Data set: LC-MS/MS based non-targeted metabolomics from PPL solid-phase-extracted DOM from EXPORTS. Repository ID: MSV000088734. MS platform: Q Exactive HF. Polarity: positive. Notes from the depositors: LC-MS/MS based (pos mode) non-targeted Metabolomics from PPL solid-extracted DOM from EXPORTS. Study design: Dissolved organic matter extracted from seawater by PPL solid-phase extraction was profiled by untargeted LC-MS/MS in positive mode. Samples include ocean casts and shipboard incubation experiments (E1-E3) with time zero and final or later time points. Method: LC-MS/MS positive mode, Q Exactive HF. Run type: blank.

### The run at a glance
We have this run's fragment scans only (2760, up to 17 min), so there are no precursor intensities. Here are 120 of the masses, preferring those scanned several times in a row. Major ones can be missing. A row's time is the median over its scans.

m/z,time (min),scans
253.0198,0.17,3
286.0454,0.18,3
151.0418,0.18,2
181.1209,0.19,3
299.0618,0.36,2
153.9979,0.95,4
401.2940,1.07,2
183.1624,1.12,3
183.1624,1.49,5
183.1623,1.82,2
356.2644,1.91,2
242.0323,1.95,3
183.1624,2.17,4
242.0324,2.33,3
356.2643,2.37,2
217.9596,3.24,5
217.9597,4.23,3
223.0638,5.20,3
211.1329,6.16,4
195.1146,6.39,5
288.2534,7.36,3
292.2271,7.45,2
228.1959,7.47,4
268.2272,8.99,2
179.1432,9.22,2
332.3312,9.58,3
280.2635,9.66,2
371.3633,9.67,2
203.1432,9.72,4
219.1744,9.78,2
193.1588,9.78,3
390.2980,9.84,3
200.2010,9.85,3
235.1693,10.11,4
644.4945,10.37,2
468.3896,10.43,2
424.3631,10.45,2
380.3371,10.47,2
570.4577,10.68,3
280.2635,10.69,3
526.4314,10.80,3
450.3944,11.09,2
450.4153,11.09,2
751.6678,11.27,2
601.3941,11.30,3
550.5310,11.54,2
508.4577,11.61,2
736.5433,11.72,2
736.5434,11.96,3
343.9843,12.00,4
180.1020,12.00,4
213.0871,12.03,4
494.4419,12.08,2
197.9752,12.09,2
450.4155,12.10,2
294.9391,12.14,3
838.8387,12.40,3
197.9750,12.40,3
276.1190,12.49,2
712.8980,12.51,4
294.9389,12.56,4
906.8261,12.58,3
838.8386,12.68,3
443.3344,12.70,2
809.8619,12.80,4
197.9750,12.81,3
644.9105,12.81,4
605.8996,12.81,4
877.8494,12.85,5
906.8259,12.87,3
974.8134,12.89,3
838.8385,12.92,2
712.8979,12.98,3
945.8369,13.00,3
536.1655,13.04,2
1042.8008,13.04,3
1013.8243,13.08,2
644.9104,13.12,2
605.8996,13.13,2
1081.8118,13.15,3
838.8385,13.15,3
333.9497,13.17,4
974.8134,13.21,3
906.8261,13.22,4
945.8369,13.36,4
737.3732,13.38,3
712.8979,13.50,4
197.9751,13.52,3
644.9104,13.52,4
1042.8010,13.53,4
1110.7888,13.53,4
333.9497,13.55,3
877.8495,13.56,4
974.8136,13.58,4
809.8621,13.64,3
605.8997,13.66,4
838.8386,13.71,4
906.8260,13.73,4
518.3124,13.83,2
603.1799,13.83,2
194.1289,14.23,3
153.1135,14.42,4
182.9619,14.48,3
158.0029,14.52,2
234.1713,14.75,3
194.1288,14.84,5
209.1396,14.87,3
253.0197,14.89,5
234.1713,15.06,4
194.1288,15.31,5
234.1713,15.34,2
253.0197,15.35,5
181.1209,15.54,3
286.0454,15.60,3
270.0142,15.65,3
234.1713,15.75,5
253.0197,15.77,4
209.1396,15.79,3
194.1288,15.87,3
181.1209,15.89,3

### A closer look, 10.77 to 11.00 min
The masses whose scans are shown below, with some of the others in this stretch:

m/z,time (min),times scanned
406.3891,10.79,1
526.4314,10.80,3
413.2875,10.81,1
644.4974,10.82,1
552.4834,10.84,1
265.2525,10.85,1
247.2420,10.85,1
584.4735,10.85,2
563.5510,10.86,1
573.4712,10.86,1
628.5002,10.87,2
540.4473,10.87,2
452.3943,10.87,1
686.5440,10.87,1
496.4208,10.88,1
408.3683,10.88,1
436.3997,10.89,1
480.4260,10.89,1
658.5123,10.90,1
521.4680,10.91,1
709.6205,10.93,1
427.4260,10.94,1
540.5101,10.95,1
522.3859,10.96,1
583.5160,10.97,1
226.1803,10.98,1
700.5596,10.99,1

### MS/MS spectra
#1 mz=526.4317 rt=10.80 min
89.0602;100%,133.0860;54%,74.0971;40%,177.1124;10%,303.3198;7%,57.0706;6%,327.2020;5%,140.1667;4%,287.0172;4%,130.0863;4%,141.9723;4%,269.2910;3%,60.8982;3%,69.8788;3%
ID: Tentative composition C27H60NO8+. Confidence 0.62. Likely class: Organooxygen compounds.
Annotated peaks:
m/z 57.0706 C4H9+
m/z 327.2020 C14H31O8+

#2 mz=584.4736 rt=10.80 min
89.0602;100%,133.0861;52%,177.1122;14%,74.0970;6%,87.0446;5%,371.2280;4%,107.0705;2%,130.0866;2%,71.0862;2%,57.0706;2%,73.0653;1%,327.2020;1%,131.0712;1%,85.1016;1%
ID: [M+NH4]+ of C30H62O9; a weak lead is CCCCCCCCCCCCCCOCCOCCOCCOCCOCCOCCOCCOCCO or something close to it. Confidence 0.60. Likely class: Organooxygen compounds.
Annotated peaks:
m/z 87.0446 C4H7O2+
m/z 89.0602 C4H9O2+
m/z 133.0861 C6H13O3+
m/z 177.1122 C8H17O4+
m/z 371.2280 C16H35O9+

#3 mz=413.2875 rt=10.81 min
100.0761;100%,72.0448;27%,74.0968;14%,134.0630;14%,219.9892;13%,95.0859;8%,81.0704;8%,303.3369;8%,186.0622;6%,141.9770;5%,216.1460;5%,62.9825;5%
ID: Ion formula C21H42NaO6+; adduct and structure open. This ion alone may not settle the call.

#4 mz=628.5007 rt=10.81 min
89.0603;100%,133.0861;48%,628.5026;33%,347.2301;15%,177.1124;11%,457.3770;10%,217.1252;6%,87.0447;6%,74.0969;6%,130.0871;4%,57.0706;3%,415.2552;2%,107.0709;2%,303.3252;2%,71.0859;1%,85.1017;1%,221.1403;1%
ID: [M+NH4]+ of C32H66O10; a weak lead is CCCCCCCCCCCCCCOCCOCCOCCOCCOCCOCCOCCOCCOCCO or something close to it. Confidence 0.64.
Annotated peaks:
m/z 87.0447 C4H7O2+
m/z 89.0603 C4H9O2+
m/z 133.0861 C6H13O3+
m/z 177.1124 C8H17O4+
m/z 628.5026 precursor

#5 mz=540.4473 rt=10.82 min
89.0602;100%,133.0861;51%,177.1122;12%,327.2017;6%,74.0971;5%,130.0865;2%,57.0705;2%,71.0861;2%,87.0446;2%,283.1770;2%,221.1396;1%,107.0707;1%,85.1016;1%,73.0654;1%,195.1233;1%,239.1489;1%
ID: [M+NH4]+ of C28H58O8; a weak lead is CCCCCCCCCCCCCCOCCOCCOCCOCCOCCOCCOCCO or something close to it. Confidence 0.60.
Annotated peaks:
m/z 327.2017 C14H31O8+

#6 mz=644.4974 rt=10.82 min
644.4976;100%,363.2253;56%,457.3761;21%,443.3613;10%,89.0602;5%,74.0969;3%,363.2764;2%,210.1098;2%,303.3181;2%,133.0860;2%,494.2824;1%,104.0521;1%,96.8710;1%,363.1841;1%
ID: Ion C36H67N3NaO5+, likely [M+Na]+ of C36H67N3O5; structure open.

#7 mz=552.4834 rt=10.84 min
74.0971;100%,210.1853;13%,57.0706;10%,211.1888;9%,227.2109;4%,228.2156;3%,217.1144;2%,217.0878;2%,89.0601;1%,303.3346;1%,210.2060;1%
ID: Tentative composition C30H66NO7+. The call may need more than this one scan. Confidence 0.61.
Annotated peaks:
m/z 57.0706 C4H9+
m/z 210.1853 C13H24NO+

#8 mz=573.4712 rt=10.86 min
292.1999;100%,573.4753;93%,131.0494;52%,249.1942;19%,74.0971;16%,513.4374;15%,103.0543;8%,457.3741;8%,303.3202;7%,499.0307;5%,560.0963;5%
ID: By mass alone: 103.0543 C8H7+, 74.0971 C4H12N+.

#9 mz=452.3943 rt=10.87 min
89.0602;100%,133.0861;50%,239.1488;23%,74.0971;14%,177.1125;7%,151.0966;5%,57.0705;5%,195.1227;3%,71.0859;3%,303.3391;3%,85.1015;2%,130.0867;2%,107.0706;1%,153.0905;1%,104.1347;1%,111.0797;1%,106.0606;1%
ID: Likely CCCCCCCCCCCCCCOCCOCCOCCOCCOCCO or a close isomer (C24H50O6, [M+NH4]+). Confidence 0.74. Likely class: Organooxygen compounds.
Annotated peaks:
m/z 57.0705 C4H9+
m/z 151.0966 C6H15O4+
m/z 239.1488 C10H23O6+

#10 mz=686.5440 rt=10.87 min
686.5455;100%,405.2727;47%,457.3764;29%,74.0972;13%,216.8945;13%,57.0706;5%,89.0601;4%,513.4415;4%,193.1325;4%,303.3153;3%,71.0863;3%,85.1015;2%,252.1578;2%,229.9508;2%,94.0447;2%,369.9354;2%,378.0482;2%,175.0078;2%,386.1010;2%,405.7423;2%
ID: By mass alone: 89.0601 C4H9O2+, 85.1015 C6H13+.

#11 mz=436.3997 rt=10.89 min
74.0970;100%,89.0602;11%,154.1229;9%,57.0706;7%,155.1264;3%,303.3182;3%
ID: Ion formula C24H54NO5+; adduct and structure open. Confidence 0.97. Likely class: Organooxygen compounds. This scan alone may not settle the call.
Annotated peaks:
m/z 57.0706 C4H9+
m/z 154.1229 C9H16NO+

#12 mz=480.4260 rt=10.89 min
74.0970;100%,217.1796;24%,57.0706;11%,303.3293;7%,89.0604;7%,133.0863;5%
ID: Tentative composition C26H58NO6+. Confidence 0.87. Likely class: Organooxygen compounds.
Annotated peaks:
m/z 57.0706 C4H9+
m/z 217.1796 C12H25O3+

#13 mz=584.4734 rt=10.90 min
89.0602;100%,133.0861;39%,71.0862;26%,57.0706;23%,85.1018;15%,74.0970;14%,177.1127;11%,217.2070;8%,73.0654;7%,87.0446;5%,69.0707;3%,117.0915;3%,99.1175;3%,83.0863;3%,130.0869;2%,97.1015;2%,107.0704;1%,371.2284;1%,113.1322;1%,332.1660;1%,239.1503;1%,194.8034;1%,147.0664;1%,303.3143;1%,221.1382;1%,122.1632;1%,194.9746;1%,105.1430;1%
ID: [M+NH4]+ of C30H62O9; a weak lead is CCCCCCCCCCCCCCOCCOCCOCCOCCOCCOCCOCCOCCO or something close to it. Confidence 0.60. Likely class: Organooxygen compounds.
Annotated peaks:
m/z 57.0706 C4H9+
m/z 71.0862 C5H11+
m/z 73.0654 C4H9O+
m/z 85.1018 C6H13+
m/z 87.0446 C4H7O2+
m/z 89.0602 C4H9O2+
m/z 133.0861 C6H13O3+
m/z 177.1127 C8H17O4+

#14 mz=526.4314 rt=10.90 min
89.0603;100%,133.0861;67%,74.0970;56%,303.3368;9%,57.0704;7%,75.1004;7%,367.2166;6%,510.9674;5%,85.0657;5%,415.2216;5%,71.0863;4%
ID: Tentative composition C27H60NO8+. Confidence 0.62. Likely class: Organooxygen compounds.
Annotated peaks:
m/z 57.0704 C4H9+
m/z 71.0863 C5H11+
m/z 85.0657 C5H9O+

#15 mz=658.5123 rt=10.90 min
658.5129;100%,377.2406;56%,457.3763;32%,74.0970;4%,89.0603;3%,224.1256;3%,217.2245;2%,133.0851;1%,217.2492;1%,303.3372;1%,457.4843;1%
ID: By mass alone: 89.0603 C4H9O2+, 74.0970 C4H12N+.

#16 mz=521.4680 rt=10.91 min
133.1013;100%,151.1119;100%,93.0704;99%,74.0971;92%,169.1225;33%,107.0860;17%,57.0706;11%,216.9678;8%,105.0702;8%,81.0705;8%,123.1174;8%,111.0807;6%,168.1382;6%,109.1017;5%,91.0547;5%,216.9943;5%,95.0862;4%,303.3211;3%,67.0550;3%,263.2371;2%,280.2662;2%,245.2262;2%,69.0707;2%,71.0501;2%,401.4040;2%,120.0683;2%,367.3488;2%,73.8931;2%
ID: Ranked ion formulas (unconfirmed): C32H61N2O3+, score 0.78. The first would be C32H60N2O3 as [M+H]+. Assuming C32H61N2O3+: peaks explained: 169.1225 C10H17O2+, 168.1382 C10H18NO+, 151.1119 C10H15O+, 133.1013 C10H13+, 123.1174 C9H15+, 111.0807 C7H11O+, 109.1017 C8H13+, 107.0860 C8H11+, 105.0702 C8H9+, 93.0704 C7H9+, 91.0547 C7H7+, 81.0705 C6H9+, 74.0971 C4H12N+, 57.0706 C4H9+.

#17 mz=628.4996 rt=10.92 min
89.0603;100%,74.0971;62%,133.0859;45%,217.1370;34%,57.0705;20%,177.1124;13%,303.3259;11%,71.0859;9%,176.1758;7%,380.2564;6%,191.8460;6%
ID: Tentative composition C32H70NO10+. Confidence 0.88. Likely class: Organooxygen compounds.
Annotated peaks:
m/z 57.0705 C4H9+
m/z 71.0859 C5H11+
m/z 89.0603 C4H9O2+
m/z 133.0859 C6H13O3+
m/z 177.1124 C8H17O4+

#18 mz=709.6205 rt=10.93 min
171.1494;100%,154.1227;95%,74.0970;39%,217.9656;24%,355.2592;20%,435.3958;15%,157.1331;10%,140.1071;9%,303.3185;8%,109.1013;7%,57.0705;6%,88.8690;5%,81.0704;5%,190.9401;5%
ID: By mass alone: 171.1494 C9H19N2O+, 154.1227 C9H16NO+, 140.1071 C8H14NO+, 109.1013 C8H13+, 74.0970 C4H12N+, 57.0705 C4H9+.

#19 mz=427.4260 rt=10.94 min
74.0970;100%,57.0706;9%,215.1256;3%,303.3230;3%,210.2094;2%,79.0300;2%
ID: Tentative composition C26H55N2O2+. This scan alone may not settle the call. Confidence 0.70.
Annotated peaks:
m/z 57.0706 C4H9+
m/z 74.0970 C4H12N+

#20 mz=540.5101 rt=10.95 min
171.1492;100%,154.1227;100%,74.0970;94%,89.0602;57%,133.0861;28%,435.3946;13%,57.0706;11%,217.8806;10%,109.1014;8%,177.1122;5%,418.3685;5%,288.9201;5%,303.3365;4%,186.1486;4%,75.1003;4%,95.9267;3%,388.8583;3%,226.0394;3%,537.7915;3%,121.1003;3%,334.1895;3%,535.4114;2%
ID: By mass alone: 171.1492 C9H19N2O+, 154.1227 C9H16NO+, 133.0861 C6H13O3+, 109.1014 C8H13+, 89.0602 C4H9O2+, 74.0970 C4H12N+. Often a marker: 133.0861 (polyethylene glycol unit), 89.0602 (polyethylene glycol unit); isomers are possible.

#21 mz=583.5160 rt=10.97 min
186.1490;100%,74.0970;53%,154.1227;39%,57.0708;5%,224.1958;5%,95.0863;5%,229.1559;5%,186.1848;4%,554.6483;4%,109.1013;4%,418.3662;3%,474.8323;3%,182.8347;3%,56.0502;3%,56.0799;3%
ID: Ranked ion formulas (unconfirmed): C33H67N4O4+, score 0.69. The first would be C33H66N4O4 as [M+H]+. Assuming C33H67N4O4+: peaks explained: 229.1559 C11H21N2O3+, 186.1490 C10H20NO2+, 154.1227 C9H16NO+, 95.0863 C7H11+, 74.0970 C4H12N+, 57.0708 C4H9+.

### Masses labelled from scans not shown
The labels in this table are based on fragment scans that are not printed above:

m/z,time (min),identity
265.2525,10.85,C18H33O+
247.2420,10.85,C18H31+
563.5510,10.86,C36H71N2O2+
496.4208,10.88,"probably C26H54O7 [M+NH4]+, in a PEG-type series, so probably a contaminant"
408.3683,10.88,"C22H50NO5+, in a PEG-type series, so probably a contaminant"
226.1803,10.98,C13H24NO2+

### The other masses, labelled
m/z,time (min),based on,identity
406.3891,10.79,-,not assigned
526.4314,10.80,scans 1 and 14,"tentatively C27H60NO8+, in a PEG-type series, so probably a contaminant"
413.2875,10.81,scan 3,probably C21H42NaO6+
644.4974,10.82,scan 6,probably C36H67N3O5 [M+Na]+
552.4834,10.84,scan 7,tentatively C30H66NO7+
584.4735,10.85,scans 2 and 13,"tentatively CCCCCCCCCCCCCCOCCOCCOCCOCCOCCOCCOCCOCCO or an isomer, C30H62O9 [M+NH4]+, usually a lab contaminant"
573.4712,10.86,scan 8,not assigned
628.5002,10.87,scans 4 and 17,"tentatively CCCCCCCCCCCCCCOCCOCCOCCOCCOCCOCCOCCOCCOCCO or an isomer, C32H66O10 [M+NH4]+, usually a lab contaminant"
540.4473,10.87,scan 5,"tentatively CCCCCCCCCCCCCCOCCOCCOCCOCCOCCOCCOCCO or an isomer, C28H58O8 [M+NH4]+, usually a lab contaminant"
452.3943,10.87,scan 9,"likely CCCCCCCCCCCCCCOCCOCCOCCOCCOCCO or an isomer, C24H50O6 [M+NH4]+, usually a lab contaminant"
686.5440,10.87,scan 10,not assigned
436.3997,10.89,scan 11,"probably C24H54NO5+, in a PEG-type series, so probably a contaminant"
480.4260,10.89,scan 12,"tentatively C26H58NO6+, in a PEG-type series, so probably a contaminant"
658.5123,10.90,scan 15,not assigned
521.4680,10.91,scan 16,not assigned
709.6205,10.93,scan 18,not assigned
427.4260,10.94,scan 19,tentatively C26H55N2O2+
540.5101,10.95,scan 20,not assigned
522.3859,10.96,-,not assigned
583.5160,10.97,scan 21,not assigned
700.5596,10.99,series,"likely an ethoxylated polymer, one of a series with steps of C2H4O"